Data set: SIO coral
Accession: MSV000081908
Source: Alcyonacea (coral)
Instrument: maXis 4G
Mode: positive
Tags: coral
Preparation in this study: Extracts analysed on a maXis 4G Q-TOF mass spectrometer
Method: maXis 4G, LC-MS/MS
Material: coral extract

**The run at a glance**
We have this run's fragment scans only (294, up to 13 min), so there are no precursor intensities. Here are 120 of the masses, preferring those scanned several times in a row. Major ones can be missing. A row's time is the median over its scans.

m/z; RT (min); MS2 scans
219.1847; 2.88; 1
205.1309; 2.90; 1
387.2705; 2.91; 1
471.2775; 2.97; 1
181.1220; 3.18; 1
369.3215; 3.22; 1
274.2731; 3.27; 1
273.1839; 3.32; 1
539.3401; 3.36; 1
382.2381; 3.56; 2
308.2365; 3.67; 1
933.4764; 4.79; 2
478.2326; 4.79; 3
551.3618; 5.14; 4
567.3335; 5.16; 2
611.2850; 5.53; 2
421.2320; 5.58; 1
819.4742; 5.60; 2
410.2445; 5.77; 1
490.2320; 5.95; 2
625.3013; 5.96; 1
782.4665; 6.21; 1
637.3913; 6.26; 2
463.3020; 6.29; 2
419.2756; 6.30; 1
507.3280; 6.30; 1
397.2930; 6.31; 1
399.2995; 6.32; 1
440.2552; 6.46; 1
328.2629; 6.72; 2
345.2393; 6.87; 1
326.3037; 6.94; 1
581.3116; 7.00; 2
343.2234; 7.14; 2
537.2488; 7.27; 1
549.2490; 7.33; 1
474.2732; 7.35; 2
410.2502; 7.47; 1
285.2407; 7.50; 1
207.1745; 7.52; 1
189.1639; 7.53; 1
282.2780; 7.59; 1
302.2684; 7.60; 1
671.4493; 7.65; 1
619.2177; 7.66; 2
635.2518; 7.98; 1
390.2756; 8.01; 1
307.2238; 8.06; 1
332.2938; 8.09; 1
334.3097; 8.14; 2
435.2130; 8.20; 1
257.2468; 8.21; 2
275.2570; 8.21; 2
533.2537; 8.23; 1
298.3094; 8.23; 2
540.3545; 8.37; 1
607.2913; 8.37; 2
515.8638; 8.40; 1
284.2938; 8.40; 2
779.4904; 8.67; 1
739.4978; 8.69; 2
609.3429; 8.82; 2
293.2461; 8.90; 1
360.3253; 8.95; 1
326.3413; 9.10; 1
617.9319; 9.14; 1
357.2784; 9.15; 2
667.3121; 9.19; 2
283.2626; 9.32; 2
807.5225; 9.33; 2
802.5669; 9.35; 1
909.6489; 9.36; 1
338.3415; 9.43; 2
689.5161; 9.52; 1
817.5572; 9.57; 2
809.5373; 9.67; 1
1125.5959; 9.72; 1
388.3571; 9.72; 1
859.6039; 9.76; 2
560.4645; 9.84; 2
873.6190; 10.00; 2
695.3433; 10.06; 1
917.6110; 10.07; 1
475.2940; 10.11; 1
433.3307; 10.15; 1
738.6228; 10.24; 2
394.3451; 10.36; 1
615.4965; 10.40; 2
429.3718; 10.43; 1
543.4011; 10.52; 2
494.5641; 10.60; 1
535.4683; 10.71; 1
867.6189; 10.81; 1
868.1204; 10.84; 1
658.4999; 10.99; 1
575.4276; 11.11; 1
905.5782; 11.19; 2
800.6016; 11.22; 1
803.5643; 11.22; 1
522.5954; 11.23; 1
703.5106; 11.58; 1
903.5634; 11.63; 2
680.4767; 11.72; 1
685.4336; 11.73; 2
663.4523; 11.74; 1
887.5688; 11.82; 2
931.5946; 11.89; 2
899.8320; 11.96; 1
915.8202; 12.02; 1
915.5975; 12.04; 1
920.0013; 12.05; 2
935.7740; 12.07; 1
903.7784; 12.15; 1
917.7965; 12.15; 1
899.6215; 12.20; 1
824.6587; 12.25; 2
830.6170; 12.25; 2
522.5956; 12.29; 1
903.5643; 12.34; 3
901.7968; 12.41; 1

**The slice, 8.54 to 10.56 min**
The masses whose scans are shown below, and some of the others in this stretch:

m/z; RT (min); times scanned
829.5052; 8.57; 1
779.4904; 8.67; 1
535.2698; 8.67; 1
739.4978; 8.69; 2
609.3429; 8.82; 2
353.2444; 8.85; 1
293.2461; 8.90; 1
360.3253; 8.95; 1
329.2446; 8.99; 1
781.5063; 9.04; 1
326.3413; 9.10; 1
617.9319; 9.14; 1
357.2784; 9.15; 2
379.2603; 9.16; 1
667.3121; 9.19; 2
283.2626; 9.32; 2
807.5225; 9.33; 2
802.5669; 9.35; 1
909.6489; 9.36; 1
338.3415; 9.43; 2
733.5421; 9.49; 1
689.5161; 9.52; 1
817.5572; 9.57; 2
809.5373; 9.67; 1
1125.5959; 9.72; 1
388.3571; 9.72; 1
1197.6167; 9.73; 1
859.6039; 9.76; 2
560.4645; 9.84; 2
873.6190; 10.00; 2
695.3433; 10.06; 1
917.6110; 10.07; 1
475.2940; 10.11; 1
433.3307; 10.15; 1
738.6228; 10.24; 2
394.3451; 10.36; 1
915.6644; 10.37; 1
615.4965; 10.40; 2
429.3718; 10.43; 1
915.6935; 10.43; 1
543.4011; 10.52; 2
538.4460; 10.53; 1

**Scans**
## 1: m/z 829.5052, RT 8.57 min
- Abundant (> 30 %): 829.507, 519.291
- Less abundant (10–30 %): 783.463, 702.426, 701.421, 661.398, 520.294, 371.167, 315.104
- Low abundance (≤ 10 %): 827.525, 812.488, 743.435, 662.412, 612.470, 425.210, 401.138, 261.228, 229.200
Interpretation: Precursor loses C2H6O to 783.463.

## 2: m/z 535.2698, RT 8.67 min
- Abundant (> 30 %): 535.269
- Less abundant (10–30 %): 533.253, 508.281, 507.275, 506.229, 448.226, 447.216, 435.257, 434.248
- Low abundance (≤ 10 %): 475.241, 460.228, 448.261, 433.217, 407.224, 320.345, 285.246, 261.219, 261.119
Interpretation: Tentative composition C33H35N4O3+. Class: Tetrapyrroles and derivatives.
Peaks: 407.224 C29H29NO+•; 433.217 C31H29O2+ (loss of C2H6N4O); 434.248 C31H32NO+ (loss of C2H3N3O2); 447.216 C29H27N4O+ (loss of C4H8O2); 448.226 C31H30NO2+ (loss of C2H5N3O); 448.261 C32H34NO+ (loss of CHN3O2); 460.228 C32H30NO2+ (loss of CH5N3O); 506.229 C31H30N4O3+•; 507.275 C32H35N4O2+ (loss of CO); 535.269 C33H35N4O3+ (precursor)

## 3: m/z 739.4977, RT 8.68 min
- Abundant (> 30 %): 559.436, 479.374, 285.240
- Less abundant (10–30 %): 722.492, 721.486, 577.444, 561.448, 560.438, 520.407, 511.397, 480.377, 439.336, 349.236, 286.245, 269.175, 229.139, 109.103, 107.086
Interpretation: Precursor loses H2O to 721.486, C6H10O5 to 577.444, C6H12O6 to 559.436. Fragments with one fitting formula: 107.086 C8H11+.

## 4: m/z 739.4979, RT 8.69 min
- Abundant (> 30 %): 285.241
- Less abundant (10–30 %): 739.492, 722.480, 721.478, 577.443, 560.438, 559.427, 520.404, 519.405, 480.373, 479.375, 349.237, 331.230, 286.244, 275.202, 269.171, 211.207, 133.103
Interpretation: Precursor loses C6H10O5 to 577.443.

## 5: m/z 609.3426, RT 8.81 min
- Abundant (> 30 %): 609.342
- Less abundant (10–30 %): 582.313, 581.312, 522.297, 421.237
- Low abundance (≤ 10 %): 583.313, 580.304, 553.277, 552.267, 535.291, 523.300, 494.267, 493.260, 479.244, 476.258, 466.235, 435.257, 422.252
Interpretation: Tentative composition C37H45N4O4+.
Chance of each structure for C37H44N4O4 [M+H]+: CCOC(=O)CCC1=C(C)c2cc3[nH]c(cc4[nH]c(cc5nc(cc1n2)C(CCC(=O)OCC)=C5C)c(C)c4CC)c(C)c3C (in silico) (7%); CCOC(=O)CCC1=C(C)C2=NC1=CC1=NC(=CC3=NC(=CC4=NC(=C2)C(CC)=C4C)C=C3C)C(C)(C)C1CCC(=O)OCC (in silico) (4%); CCOC(=O)CCC1=C(CCC(=O)OCC)c2cc3[nH]c(cc4cc(C)c(cc5nc(cc1n2)C(CC)=C5C)[nH]4)c(C)c3CC (4%); something else (85%)
Peaks: 435.257 C31H33NO+•; 466.235 C31H32NO3+ (loss of C6H13N3O); 476.258 C33H34NO2+ (loss of C4H11N3O2); 479.244 C30H31N4O2+ (loss of C7H14O2); 494.267 C33H36NO3+ (loss of C4H9N3O); 522.297 C35H40NO3+ (loss of C2H5N3O); 535.291 C35H39N2O3+ (loss of C2H6N2O); 553.277 C33H37N4O4+ (loss of C4H8); 580.304 C35H40N4O4+•; 581.312 C35H41N4O4+ (loss of C2H4); 609.342 C37H45N4O4+ (precursor)

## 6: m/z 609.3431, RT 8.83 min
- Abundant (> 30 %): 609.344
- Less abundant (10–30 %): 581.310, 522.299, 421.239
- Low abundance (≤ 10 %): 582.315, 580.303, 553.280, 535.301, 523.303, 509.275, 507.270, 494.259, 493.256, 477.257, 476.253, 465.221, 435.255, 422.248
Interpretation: Tentative composition C37H45N4O4+.
Chance of each structure for C37H44N4O4 [M+H]+: CCOC(=O)CCC1=C(C)c2cc3[nH]c(cc4[nH]c(cc5nc(cc1n2)C(CCC(=O)OCC)=C5C)c(C)c4CC)c(C)c3C (in silico) (7%); CCOC(=O)CCC1=C(C)C2=NC1=CC1=NC(=CC3=NC(=CC4=NC(=C2)C(CC)=C4C)C=C3C)C(C)(C)C1CCC(=O)OCC (in silico) (4%); CCOC(=O)CCC1=C(CCC(=O)OCC)c2cc3[nH]c(cc4cc(C)c(cc5nc(cc1n2)C(CC)=C5C)[nH]4)c(C)c3CC (4%); something else (85%)
Peaks: 422.248 C30H32NO+ (loss of C7H13N3O3); 465.221 C35H29O+; 476.253 C28H34N3O4+ (loss of C9H11N); 493.256 C31H33N4O2+ (loss of C6H12O2); 494.259 C35H32N3+; 522.299 C35H40NO3+ (loss of C2H5N3O); 553.280 C33H37N4O4+ (loss of C4H8); 580.303 C35H40N4O4+•; 581.310 C35H41N4O4+ (loss of C2H4)

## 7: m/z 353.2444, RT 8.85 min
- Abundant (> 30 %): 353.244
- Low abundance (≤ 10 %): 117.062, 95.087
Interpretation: The ion is C22H34NaO2+. Another ion of the same compound would help confirm this.

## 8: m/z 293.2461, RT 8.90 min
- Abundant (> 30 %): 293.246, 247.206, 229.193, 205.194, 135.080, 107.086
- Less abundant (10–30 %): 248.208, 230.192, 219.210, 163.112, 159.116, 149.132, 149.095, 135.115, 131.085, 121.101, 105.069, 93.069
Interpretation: Tentative composition C19H33O2+.
Peaks: 93.069 C7H9+; 105.069 C8H9+ (loss of C11H24O2); 107.086 C8H11+ (loss of C11H22O2); 121.101 C9H13+ (loss of C10H20O2); 131.085 C10H11+; 135.080 C9H11O+ (loss of C10H22O); 149.095 C10H13O+ (loss of C9H20O); 149.132 C11H17+ (loss of C8H16O2); 159.116 C12H15+; 163.112 C11H15O+ (loss of C8H18O); 205.194 C15H25+ (loss of C4H8O2); 219.210 C16H27+ (loss of C3H6O2); 247.206 C17H27O+ (loss of C2H6O); 293.246 C19H33O2+ (precursor)

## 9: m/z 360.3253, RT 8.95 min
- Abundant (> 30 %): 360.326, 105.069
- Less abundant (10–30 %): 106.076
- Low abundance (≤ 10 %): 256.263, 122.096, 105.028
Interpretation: Likely C16 0 N-Acyl 2-phenylethylamine, CCCCCCCCCCCCCCCC(=O)NCCc1ccccc1 or a close isomer (C24H41NO, [M+H]+). Class: Fatty Acyls.
Peaks: 105.069 C8H9+; 122.096 C8H12N+; 256.263 C16H34NO+ (loss of C8H8); 360.326 C24H42NO+ (precursor)

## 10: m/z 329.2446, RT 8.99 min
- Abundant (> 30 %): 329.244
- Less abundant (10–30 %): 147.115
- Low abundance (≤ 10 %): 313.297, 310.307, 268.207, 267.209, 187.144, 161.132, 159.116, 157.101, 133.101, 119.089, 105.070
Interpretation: Tentative composition C20H34NaO2+.

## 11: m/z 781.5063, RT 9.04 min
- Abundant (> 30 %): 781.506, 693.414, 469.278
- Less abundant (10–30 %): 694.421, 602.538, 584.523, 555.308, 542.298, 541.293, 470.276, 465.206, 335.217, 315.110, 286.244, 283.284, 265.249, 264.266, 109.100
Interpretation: Fragments with one fitting formula: 109.100 C8H13+.

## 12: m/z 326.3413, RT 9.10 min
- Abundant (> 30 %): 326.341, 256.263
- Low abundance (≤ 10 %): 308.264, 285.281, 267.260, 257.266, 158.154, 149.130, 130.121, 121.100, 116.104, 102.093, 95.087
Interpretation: Likely amylamine-C16:0, CCCCCCCCCCCCCCCC(=O)NCCCCC or a close isomer (C21H43NO, [M+H]+). A better scan would help confirm this.
Chance of each structure for C21H43NO [M+H]+: amylamine-C16:0, CCCCCCCCCCCCCCCC(=O)NCCCCC (25%); N-dodecylnonanamide, CCCCCCCCCCCCNC(=O)CCCCCCCC (5%); N-(3-methylbutyl)hexadecanamide, CCCCCCCCCCCCCCCC(=O)NCCC(C)C (3%); something else (67%)
Peaks: 121.100 C9H13+; 158.154 C9H20NO+ (loss of C12H24); 256.263 C16H34NO+ (loss of C5H10); 326.341 C21H44NO+ (precursor)

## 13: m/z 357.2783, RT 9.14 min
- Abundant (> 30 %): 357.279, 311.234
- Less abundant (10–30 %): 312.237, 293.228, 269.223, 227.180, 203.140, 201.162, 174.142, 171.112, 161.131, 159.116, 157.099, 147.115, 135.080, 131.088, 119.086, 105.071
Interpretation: The ion is C24H37O2+.

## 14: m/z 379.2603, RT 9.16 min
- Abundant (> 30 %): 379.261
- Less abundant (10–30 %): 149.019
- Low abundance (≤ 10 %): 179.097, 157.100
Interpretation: The ion is C24H36NaO2+. Another ion of the same compound would help confirm this.

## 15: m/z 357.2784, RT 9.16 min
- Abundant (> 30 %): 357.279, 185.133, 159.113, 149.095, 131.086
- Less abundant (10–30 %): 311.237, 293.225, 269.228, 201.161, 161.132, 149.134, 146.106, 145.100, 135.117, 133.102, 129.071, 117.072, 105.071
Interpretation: The ion is C24H37O2+.

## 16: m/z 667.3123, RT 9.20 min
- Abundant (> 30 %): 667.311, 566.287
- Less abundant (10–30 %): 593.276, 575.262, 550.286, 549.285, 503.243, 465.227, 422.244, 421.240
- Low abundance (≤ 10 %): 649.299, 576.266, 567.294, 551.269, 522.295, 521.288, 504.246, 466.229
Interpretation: Likely formula C38H42N4O7 ([M+H]+, ion C38H43N4O7+). Class: Tetrapyrroles and derivatives.
Chance of each structure for C38H42N4O7 [M+H]+: C=Cc1c(C)c2cc3nc(c4c5nc(cc6[nH]c(cc1[nH]2)c(C)c6CC)C(C)=C5C(=O)OC4(O)C(=O)OCC)C(CCC(=O)OCC)C3C (44%); COC(=O)CCC1=C(C)C2=NC1=CC1=NC(=Cc3[nH]c(c(=C(C)O)c3C)=CC3=NC(=C2)C(CCC(=O)OC)=C3C)C(C)=C1CCC(=O)OC (6%); CCOC(=O)CC(O)=c1c(C)c2[nH]c1=CC1=NC(=CC3=NC(=CC4=NC(=C2)C(C)=C4CCC(=O)OC)C(CCC(=O)OC)=C3C)C(C)=C1C (4%); something else (46%)
Peaks: 421.240 C30H31NO+•; 466.229 C35H30O+•; 567.294 C34H39N4O4+ (loss of C4H4O3); 575.262 C35H35N4O4+ (loss of C3H8O3); 576.266 C32H38N3O7+ (loss of C6H5N); 593.276 C35H37N4O5+ (loss of C3H6O2); 649.299 C38H41N4O6+ (loss of H2O); 667.311 C38H43N4O7+ (precursor)

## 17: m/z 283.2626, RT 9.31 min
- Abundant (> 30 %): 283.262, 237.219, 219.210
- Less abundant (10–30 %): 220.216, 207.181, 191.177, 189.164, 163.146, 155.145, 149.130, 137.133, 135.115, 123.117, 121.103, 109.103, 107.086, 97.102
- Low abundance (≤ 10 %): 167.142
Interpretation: Fragments with one fitting formula: 123.117 C9H15+. Tentative formulas, best first: C18H35O2+ 0.39.

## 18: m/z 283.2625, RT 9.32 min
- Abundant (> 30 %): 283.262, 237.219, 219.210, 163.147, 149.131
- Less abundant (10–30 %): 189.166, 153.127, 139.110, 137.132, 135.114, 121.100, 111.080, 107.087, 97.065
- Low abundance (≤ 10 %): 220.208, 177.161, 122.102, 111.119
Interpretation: Fragments with one fitting formula: 153.127 C10H17O+, 137.132 C10H17+, 111.080 C7H11O+, 97.065 C6H9O+.

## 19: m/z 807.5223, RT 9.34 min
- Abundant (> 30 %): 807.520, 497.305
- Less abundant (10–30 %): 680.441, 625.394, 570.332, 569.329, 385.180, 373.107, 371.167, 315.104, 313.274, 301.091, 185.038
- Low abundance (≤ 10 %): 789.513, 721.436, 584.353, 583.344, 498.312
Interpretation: Precursor loses H2O to 789.513.

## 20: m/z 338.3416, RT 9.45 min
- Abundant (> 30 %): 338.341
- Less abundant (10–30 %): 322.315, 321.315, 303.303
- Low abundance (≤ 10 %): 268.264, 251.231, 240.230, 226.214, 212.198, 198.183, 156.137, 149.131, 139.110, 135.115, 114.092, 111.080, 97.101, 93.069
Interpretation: Probably FA 22:1 amide, C22H43NO, as [M+H]+.
Peaks: 93.069 C7H9+; 97.101 C7H13+; 111.080 C7H11O+; 114.092 C6H12NO+; 156.137 C9H18NO+ (loss of C13H26); 268.264 C17H34NO+ (loss of C5H10); 303.303 C22H39+ (loss of H2O + NH3); 321.315 C22H41O+ (loss of NH3); 338.341 C22H44NO+ (precursor)

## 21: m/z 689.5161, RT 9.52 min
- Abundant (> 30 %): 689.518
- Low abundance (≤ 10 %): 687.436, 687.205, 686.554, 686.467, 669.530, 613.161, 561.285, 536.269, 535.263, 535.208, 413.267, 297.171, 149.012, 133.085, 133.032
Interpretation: The ion is C36H74NaO10+. Another ion of the same compound would help confirm this.

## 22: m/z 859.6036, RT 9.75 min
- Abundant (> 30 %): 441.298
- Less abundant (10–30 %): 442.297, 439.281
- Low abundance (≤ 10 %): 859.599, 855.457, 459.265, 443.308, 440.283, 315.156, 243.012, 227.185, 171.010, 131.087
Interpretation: The ion is C52H84NaO8+. Class: Benzene and substituted derivatives.

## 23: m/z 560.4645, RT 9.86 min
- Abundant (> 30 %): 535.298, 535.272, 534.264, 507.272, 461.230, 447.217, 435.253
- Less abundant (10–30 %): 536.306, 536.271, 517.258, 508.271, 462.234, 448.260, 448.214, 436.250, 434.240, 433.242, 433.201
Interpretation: Tentative composition C33H63NNaO4+. Another ion of the same compound would help confirm this. Much of the strong signal is not assigned to this ion.

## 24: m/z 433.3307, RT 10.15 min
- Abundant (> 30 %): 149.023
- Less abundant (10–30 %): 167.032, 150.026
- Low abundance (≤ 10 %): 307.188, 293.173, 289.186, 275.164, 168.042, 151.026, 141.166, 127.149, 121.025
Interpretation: The ion is C27H45O4+. A better scan would help confirm this.
Peaks: 149.023 C8H5O3+; 275.164 C17H23O3+ (loss of C10H22O); 293.173 C17H25O4+ (loss of C10H20); 307.188 C18H27O4+ (loss of C9H18)

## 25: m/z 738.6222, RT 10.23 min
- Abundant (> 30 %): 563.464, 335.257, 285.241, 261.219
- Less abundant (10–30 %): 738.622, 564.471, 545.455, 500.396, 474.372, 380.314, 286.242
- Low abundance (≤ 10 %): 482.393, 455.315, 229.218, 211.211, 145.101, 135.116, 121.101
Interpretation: Tentative composition C44H84NO7+.
Peaks: 121.101 C9H13+; 135.116 C10H15+; 145.101 C11H13+; 261.219 C18H29O+; 285.241 C17H33O3+; 335.257 C21H35O3+; 380.314 C23H42NO3+; 563.464 C35H63O5+ (loss of C9H21NO2); 738.622 C44H84NO7+ (precursor)

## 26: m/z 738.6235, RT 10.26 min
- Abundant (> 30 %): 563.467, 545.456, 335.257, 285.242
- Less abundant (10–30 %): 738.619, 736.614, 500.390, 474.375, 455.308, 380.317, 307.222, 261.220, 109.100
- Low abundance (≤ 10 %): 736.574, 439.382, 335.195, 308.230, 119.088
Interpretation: Tentative composition C44H84NO7+.
Peaks: 109.100 C8H13+; 261.220 C18H29O+; 285.242 C17H33O3+; 335.257 C21H35O3+; 474.375 C26H52NO6+; 563.467 C35H63O5+ (loss of C9H21NO2)

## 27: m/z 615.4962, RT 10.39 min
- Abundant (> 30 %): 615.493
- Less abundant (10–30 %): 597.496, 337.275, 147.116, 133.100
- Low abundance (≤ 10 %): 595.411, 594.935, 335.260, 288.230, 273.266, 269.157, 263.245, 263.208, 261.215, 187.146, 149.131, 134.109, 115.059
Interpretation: The ion is C39H67O5+. A better scan would help confirm this.

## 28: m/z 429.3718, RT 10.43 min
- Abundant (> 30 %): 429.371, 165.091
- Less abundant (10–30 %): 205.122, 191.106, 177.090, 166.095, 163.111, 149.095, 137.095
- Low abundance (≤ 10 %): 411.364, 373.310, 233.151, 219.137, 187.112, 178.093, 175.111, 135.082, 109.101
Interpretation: The ion is C29H49O2+. Class: Prenol lipids.
Peaks: 109.101 C8H13+; 137.095 C9H13O+; 149.095 C10H13O+; 163.111 C11H15O+; 165.091 C10H13O2+; 175.111 C12H15O+; 177.090 C11H13O2+; 187.112 C13H15O+; 191.106 C12H15O2+; 205.122 C13H17O2+; 219.137 C14H19O2+; 373.310 C25H41O2+ (loss of C4H8); 429.371 C29H49O2+ (precursor)

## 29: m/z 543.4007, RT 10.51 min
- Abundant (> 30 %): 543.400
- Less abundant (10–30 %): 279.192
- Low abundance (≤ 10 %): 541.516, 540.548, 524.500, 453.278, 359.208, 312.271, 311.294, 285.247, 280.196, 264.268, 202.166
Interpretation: Tentative composition C32H56NaO5+. Another ion of the same compound would help confirm this.

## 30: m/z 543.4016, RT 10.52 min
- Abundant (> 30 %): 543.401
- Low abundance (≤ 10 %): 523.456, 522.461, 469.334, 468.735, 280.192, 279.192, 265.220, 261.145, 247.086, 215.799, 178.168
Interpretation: Tentative composition C32H56NaO5+. Another ion of the same compound would help confirm this.

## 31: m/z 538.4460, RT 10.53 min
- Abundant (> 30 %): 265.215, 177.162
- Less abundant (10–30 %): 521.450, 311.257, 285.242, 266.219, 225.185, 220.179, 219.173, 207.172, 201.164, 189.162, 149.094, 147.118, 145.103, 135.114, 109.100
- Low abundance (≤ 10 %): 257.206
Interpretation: Tentative composition C32H60NO5+.
Chance of each structure for C32H56O5 [M+NH4]+: CC(=O)OC1CCC2(C)C(CCC3(C)C2CC(O)C2C(C(C)(O)CCCC(C)(C)O)CCC23C)C1(C)C (14%); CC(=O)OC1CCC2(C)C3CCC4(C)C(C(C)(O)CCC(O)C(C)(C)O)CCC4(C)C3CCC2C1(C)C (4%); something else (82%)
Peaks: 109.100 C8H13+; 177.162 C13H21+; 201.164 C15H21+; 219.173 C15H23O+; 225.185 C14H25O2+; 265.215 C17H29O2+; 285.242 C17H33O3+; 311.257 C19H35O3+

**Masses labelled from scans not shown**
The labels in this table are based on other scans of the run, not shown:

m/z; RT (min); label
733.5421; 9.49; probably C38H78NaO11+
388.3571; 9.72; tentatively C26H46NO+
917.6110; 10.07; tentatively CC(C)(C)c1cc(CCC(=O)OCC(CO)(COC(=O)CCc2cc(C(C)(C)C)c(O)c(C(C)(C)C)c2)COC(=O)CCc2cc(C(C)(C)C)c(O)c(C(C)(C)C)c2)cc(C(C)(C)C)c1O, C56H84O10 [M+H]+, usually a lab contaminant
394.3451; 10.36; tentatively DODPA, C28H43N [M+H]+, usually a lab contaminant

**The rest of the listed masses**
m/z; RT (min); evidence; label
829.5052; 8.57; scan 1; unassigned
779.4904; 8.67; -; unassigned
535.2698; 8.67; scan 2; tentatively C33H35N4O3+
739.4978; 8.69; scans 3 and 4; unassigned
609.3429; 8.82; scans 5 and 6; tentatively C37H45N4O4+
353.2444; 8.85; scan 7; probably C22H34NaO2+
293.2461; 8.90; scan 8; tentatively C19H33O2+
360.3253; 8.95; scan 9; likely C16 0 N-Acyl 2-phenylethylamine or an isomer, C24H41NO [M+H]+
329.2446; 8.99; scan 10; tentatively C20H34NaO2+
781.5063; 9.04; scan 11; unassigned
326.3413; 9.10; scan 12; likely amylamine-C16:0 or an isomer, C21H43NO [M+H]+, usually a lab contaminant
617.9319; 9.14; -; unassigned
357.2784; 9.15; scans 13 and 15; probably C24H37O2+
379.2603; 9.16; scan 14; probably C24H36NaO2+
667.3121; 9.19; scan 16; probably C38H42N4O7 [M+H]+
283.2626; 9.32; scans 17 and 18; unassigned
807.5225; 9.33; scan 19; unassigned
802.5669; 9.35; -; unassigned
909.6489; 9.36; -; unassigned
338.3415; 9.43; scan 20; likely FA 22:1 amide, C22H43NO [M+H]+, usually a lab contaminant
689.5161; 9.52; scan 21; probably C36H74NaO10+
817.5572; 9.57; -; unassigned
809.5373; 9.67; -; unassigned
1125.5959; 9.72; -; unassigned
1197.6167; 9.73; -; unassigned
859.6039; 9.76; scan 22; C52H84NaO8+
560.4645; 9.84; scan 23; tentatively C33H63NNaO4+ (the spectrum may be mixed)
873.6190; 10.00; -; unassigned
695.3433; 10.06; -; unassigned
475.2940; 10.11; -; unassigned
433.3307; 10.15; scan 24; probably C27H45O4+
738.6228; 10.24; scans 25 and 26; tentatively C44H84NO7+
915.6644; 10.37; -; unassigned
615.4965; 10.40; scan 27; probably C39H67O5+
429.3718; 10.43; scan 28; C29H49O2+
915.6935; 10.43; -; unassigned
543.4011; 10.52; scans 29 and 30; tentatively C32H56NaO5+
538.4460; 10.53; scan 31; tentatively C32H60NO5+